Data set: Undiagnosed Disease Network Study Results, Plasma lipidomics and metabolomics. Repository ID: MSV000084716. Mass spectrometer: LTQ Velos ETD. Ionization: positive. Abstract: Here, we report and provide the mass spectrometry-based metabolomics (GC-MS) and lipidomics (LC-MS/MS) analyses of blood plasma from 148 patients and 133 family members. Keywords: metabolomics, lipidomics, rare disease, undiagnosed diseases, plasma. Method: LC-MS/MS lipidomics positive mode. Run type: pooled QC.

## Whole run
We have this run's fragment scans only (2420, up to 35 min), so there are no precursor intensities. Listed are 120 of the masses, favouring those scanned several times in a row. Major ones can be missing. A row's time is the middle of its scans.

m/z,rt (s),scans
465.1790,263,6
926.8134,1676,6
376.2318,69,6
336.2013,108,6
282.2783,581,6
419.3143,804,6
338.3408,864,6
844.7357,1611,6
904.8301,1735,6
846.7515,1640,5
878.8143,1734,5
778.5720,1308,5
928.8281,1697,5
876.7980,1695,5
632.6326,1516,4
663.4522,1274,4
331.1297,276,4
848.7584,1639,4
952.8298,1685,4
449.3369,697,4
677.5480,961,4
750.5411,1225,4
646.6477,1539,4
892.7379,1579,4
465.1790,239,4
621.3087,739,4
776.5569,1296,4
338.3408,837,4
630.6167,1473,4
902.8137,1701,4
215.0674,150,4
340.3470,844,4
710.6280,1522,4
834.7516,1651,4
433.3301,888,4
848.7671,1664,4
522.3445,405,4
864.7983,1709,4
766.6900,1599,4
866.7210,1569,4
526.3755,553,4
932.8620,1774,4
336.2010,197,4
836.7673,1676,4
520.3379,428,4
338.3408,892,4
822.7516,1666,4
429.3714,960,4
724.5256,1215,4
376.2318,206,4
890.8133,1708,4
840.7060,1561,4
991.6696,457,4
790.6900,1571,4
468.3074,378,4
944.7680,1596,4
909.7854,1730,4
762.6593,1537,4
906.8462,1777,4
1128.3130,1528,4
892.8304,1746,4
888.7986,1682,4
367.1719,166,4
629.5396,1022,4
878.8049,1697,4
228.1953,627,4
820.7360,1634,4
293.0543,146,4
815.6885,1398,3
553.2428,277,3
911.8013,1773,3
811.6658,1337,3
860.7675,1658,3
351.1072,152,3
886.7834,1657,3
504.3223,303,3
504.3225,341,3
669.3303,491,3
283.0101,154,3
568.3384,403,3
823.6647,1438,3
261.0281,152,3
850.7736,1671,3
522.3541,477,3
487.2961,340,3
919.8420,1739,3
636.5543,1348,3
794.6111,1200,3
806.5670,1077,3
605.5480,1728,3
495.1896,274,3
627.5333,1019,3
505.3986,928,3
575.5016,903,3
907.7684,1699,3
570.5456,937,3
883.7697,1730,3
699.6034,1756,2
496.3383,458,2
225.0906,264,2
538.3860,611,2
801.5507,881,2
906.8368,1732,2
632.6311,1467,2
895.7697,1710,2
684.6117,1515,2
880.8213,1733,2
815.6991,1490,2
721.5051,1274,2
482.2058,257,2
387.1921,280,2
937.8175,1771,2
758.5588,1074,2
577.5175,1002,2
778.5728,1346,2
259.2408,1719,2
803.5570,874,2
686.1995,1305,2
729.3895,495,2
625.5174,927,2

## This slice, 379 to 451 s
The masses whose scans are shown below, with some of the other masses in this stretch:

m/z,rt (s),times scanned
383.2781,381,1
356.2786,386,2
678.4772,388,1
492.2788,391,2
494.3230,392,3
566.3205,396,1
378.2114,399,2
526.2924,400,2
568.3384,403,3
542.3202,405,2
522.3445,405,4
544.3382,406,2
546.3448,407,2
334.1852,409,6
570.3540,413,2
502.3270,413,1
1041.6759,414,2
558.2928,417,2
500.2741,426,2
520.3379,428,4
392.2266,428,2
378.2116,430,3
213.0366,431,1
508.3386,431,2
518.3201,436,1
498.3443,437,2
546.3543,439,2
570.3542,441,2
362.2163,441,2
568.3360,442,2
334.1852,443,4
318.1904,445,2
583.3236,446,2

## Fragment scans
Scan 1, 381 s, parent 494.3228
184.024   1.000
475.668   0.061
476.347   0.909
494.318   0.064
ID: Tentative composition C24H49NO7P+.

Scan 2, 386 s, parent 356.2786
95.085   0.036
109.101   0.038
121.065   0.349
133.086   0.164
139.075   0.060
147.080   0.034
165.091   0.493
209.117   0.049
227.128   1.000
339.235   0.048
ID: Tentatively CC(C)(C)CC(C)(C)c1ccc(OCCOCCOCCO)cc1 (C20H34O4, [M+NH4]+). (p = 0.64).
Candidates for C20H34O4 [M+NH4]+, with the chance of each:
CC(C)(C)CC(C)(C)c1ccc(OCCOCCOCCO)cc1 (64%)
CCCCCC(C)(C)c1ccc(OCCOCCOCCO)cc1 (6%)
other (30%)
Peak assignments:
121.065 C8H9O+
139.075 C8H11O2+
165.091 C10H13O2+
227.128 C12H19O4+

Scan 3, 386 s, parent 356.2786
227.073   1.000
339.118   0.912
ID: The ion is C20H38NO4+. A better scan would help confirm this. Some main peaks are unassigned, so the spectrum may be mixed.

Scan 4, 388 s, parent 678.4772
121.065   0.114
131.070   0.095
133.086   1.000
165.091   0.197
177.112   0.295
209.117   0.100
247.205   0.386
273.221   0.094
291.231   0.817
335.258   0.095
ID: [M+NH4]+ of C35H64O11; a weak lead is CCCCCCCCCc1ccc(OCCOCCOCCOCCOCCOCCOCCOCCOCCOCCO)cc1 or something close to it. (p = 0.53). Class: Phenol ethers.
Candidates for C35H64O11 [M+NH4]+, with the chance of each:
CCCCCCCCCc1ccc(OCCOCCOCCOCCOCCOCCOCCOCCOCCOCCO)cc1 (34%)
CC(C)CC(C)CC(C)c1ccc(OCCOCCOCCOCCOCCOCCOCCOCCOCCOCCO)cc1 (6%)
CCC(C)CCC(CC)c1ccc(OCCOCCOCCOCCOCCOCCOCCOCCOCCOCCO)cc1 (6%)
CCCCCCC(C)(C)c1ccc(OCCOCCOCCOCCOCCOCCOCCOCCOCCOCCO)cc1 (4%)
CC(C)CCCCCCc1ccc(OCCOCCOCCOCCOCCOCCOCCOCCOCCOCCO)cc1 (3%)
other (47%)
Peak assignments:
121.065 C8H9O+
131.070 C6H11O3+
133.086 C6H13O3+
165.091 C10H13O2+
177.112 C8H17O4+
209.117 C12H17O3+
247.205 C17H27O+
273.221 C19H29O+
291.231 C19H31O2+
335.258 C21H35O3+

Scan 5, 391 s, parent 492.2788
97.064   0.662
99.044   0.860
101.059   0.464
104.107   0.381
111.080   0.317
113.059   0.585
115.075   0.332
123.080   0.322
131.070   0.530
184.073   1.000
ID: Fragments with one fitting formula: 131.070 C6H11O3+, 123.080 C8H11O+, 115.075 C6H11O2+, 113.059 C6H9O2+, 111.080 C7H11O+, 104.107 C5H14NO+, 101.059 C5H9O2+, 99.044 C5H7O2+, 97.064 C6H9O+. Possible markers: 104.107 (choline). Formula: undetermined. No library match.

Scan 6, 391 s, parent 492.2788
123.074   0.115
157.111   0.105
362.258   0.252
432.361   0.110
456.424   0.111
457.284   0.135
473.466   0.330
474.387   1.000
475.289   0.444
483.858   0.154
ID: The ion is C23H42NO10+. A better scan would help confirm this.

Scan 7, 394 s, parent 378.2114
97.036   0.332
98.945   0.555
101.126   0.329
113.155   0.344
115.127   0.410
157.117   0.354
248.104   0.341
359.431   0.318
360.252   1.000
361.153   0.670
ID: Formula: undetermined. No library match.

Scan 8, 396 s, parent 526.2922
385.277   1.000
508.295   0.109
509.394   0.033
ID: Tentative composition C27H45NO7P+. A better scan would help confirm this.

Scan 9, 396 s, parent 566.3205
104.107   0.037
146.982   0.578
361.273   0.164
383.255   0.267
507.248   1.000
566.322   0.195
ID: Likely the lipid LPC 20:4 (C28H50NO7P, [M+Na]+). (p = 0.85).
Peak assignments:
146.982 C2H5NaO4P+
361.273 C23H37O3+
507.248 C25H41NaO7P+
566.322 C28H50NNaO7P+ precursor

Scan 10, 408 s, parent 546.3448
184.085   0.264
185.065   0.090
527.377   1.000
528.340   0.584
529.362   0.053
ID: Tentative composition C28H51NO7P+. What was isolated is the M+2 isotope of that ion.

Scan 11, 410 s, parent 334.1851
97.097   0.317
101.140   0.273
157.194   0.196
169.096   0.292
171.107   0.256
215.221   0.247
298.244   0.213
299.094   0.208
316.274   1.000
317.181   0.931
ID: The ion is C15H28NO7+. A better scan would help confirm this.

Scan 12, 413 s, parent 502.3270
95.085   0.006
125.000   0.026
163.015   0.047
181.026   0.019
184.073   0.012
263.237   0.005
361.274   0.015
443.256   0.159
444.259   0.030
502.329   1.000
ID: Tentative composition C26H49NO6P+. (p = 0.88).
Peak assignments:
125.000 C2H6O4P+
163.015 C5H8O4P+
181.026 C5H10O5P+
184.073 C5H15NO4P+
361.274 C23H37O3+
443.256 C23H40O6P+
502.329 C26H49NO6P+ precursor

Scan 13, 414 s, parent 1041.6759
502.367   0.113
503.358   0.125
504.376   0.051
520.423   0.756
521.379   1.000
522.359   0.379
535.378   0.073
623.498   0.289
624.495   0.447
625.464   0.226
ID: Tentative composition C52H101N2O14P2+. What was isolated is the M+2 isotope of that ion.

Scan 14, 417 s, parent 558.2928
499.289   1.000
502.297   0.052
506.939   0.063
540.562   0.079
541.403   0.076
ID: Tentative composition C26H50KNO7P+. Another ion of the same compound would help confirm this.

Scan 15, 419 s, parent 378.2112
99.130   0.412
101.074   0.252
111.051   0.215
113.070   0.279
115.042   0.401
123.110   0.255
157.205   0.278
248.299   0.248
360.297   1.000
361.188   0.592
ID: Tentative composition C17H32NO8+. A better scan would help confirm this.

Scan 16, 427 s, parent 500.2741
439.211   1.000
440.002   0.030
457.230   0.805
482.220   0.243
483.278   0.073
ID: The ion is C23H44NNaO7P+. A better scan would help confirm this.

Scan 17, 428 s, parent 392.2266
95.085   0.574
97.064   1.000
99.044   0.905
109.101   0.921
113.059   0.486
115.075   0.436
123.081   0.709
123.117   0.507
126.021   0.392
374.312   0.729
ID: Tentative composition C18H34NO8+. (p = 0.54).
Peak assignments:
95.085 C7H11+
97.064 C6H9O+
99.044 C5H7O2+
109.101 C8H13+
113.059 C6H9O2+
115.075 C6H11O2+
123.081 C8H11O+
123.117 C9H15+

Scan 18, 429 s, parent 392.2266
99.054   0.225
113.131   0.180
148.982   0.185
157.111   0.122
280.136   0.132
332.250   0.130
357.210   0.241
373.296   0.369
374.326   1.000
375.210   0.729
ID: Tentative composition C18H34NO8+. A better scan would help confirm this.

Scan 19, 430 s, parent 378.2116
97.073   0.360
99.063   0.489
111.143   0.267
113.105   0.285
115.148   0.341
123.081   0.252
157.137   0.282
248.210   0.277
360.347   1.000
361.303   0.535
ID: Tentative composition C17H32NO8+. A better scan would help confirm this.

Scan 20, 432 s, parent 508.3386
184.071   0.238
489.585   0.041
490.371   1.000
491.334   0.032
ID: Tentative composition C25H51NO7P+. Some main peaks are unassigned, so the spectrum may be mixed.

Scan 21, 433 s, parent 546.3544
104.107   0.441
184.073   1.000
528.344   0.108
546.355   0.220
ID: [M+H]+ of LPC 20:3, C28H52NO7P (rule-based lipid annotation). The chain is known only by its carbons and double bonds.
Peak assignments:
104.107 C5H14NO+
184.073 C5H15NO4P+
528.344 C28H51NO6P+
546.355 C28H53NO7P+ precursor

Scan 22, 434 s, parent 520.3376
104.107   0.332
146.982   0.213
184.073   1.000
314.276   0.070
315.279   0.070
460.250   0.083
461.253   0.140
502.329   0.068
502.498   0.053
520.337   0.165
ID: Tentatively the lipid LPC 18:2 (C26H50NO7P, [M+H]+). (p = 0.53).
Peak assignments:
104.107 C5H14NO+
184.073 C5H15NO4P+
502.329 C26H49NO6P+
520.337 C26H51NO7P+ precursor

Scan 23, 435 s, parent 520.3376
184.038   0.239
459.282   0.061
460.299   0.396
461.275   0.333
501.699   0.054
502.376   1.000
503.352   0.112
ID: Tentative composition C26H51NO7P+. A better scan would help confirm this. Some main peaks are unassigned, so the spectrum may be mixed.

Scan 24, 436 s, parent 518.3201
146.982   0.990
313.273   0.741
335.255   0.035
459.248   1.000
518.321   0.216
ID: Tentatively the lipid LPC 16:0 (C24H50NO7P, [M+Na]+). (p = 0.64).
Peak assignments:
146.982 C2H5NaO4P+
313.273 C19H37O3+
459.248 C21H41NaO7P+
518.321 C24H50NNaO7P+ precursor

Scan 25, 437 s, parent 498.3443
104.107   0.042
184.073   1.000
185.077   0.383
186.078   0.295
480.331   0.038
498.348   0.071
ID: Tentative composition C24H51NO7P+. (p = 0.87) Class: Glycerophospholipids. What was isolated is the M+2 isotope of that ion.

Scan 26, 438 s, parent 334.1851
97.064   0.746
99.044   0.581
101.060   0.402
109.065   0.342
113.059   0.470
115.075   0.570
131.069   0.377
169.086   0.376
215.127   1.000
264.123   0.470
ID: The ion is C15H28NO7+. A better scan would help confirm this. (p = 0.95).
Peak assignments:
97.064 C6H9O+
99.044 C5H7O2+
101.060 C5H9O2+
109.065 C7H9O+
113.059 C6H9O2+
115.075 C6H11O2+
131.069 C6H11O3+
169.086 C9H13O3+
215.127 C11H19O4+
264.123 C14H18NO4+

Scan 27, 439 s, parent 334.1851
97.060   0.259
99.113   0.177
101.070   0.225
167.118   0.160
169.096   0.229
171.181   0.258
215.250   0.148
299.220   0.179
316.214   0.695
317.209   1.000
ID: The ion is C15H28NO7+. A better scan would help confirm this.

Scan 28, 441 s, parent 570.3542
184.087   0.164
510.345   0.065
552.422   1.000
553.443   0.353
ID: The ion is C30H53NO7P+. A better scan would help confirm this. Some main peaks are unassigned, so the spectrum may be mixed.

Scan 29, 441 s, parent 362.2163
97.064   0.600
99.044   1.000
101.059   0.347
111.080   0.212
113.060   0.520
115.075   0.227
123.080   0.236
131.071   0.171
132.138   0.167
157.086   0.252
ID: Likely formula C17H28O7 ([M+NH4]+, ion C17H32NO7+). (p = 0.80).
Peak assignments:
97.064 C6H9O+
99.044 C5H7O2+
101.059 C5H9O2+
111.080 C7H11O+
113.060 C6H9O2+
115.075 C6H11O2+
123.080 C8H11O+
131.071 C6H11O3+
157.086 C8H13O3+

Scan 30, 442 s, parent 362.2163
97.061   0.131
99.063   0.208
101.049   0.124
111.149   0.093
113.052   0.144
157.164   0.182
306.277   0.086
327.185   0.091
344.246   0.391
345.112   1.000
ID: The ion is C17H32NO7+. A better scan would help confirm this.

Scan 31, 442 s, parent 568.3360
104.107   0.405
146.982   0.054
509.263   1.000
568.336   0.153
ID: Elutes with scan 21, and together they fit one molecule, C28H52NO7P, as [M+H]+ there and [M+Na]+ here. That would make the ion C28H52NNaO7P+.
Peak assignments:
104.107 C5H14NO+
146.982 C2H5NaO4P+
509.263 C25H43NaO7P+
568.336 C28H52NNaO7P+ precursor

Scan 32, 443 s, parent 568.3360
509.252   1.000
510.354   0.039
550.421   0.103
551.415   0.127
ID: Appears at about the same time as scan 21, and together they fit one molecule, C28H52NO7P, as [M+H]+ there and [M+Na]+ here. The ion is then C28H52NNaO7P+.

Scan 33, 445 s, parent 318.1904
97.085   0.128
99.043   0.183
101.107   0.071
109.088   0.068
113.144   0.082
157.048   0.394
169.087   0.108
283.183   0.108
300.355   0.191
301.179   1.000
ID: The ion is C15H28NO6+. A better scan would help confirm this.

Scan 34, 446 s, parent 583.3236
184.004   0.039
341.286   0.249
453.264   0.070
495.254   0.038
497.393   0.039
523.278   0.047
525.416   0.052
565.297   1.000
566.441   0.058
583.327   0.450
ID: Tentative composition C32H48NaO8+. A better scan would help confirm this. Some main peaks are unassigned, so the spectrum may be mixed.

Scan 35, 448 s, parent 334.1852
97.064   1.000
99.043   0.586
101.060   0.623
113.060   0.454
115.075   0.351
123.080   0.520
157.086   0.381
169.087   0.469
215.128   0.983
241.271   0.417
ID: Likely formula C15H24O7 ([M+NH4]+, ion C15H28NO7+). A better scan would help confirm this. (p = 0.72).
Peak assignments:
97.064 C6H9O+
99.043 C5H7O2+
101.060 C5H9O2+
113.060 C6H9O2+
115.075 C6H11O2+
123.080 C8H11O+
157.086 C8H13O3+
215.128 C11H19O4+

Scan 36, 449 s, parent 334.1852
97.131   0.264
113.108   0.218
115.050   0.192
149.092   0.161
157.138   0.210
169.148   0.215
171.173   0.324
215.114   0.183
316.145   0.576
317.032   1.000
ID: The ion is C15H28NO7+. A better scan would help confirm this.

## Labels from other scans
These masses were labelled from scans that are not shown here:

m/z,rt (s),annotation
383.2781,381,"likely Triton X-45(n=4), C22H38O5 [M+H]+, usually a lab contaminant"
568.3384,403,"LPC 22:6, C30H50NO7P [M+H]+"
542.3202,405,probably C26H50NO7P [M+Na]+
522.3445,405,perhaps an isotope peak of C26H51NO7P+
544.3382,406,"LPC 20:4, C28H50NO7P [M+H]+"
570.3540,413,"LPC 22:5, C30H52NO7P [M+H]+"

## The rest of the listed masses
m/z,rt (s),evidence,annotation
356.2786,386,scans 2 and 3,"tentatively CC(C)(C)CC(C)(C)c1ccc(OCCOCCOCCO)cc1, C20H34O4 [M+NH4]+, usually a lab contaminant"
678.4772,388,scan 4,"tentatively CCCCCCCCCc1ccc(OCCOCCOCCOCCOCCOCCOCCOCCOCCOCCO)cc1 or an isomer, C35H64O11 [M+NH4]+, usually a lab contaminant"
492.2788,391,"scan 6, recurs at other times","probably C23H42NO10+ (perhaps background, or a peak's tail)"
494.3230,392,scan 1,tentatively C24H49NO7P+
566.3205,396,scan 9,"likely LPC 20:4, C28H50NO7P [M+Na]+"
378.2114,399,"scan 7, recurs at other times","no label (perhaps background, or a peak's tail)"
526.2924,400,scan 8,tentatively C27H45NO7P+
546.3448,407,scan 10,perhaps an isotope peak of C28H51NO7P+
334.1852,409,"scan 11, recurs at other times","probably C15H28NO7+ (perhaps background, or a peak's tail)"
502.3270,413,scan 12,tentatively C26H49NO6P+
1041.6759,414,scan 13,perhaps an isotope peak of C52H101N2O14P2+
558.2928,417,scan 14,tentatively C26H50KNO7P+
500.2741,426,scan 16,probably C23H44NNaO7P+
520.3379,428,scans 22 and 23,"tentatively LPC 18:2, C26H50NO7P [M+H]+"
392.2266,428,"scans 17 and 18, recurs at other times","tentatively C18H34NO8+ (perhaps background, or a peak's tail)"
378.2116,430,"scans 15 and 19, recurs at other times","tentatively C17H32NO8+ (perhaps background, or a peak's tail)"
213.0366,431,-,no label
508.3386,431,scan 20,tentatively C25H51NO7P+ (the spectrum may be mixed)
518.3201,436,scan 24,"tentatively LPC 16:0, C24H50NO7P [M+Na]+"
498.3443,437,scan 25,perhaps an isotope peak of C24H51NO7P+
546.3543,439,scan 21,"LPC 20:3, C28H52NO7P [M+H]+"
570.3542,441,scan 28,probably C30H53NO7P+ (the spectrum may be mixed)
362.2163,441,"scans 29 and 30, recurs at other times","probably C17H28O7 [M+NH4]+ (perhaps background, or a peak's tail)"
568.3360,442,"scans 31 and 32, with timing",probably [M+Na]+ of the molecule that gives 546.3543 (LPC 20:3)
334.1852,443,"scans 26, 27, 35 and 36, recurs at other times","probably C15H24O7 [M+NH4]+ (perhaps background, or a peak's tail)"
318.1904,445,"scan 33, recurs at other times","probably C15H28NO6+ (perhaps background, or a peak's tail)"
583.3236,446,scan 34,tentatively C32H48NaO8+ (the spectrum may be mixed)

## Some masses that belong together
- At 439 s, 2 masses probably come from one molecule, LPC 20:3 (C28H52NO7P): 546.3543 [M+H]+ and 568.3360 [M+Na]+.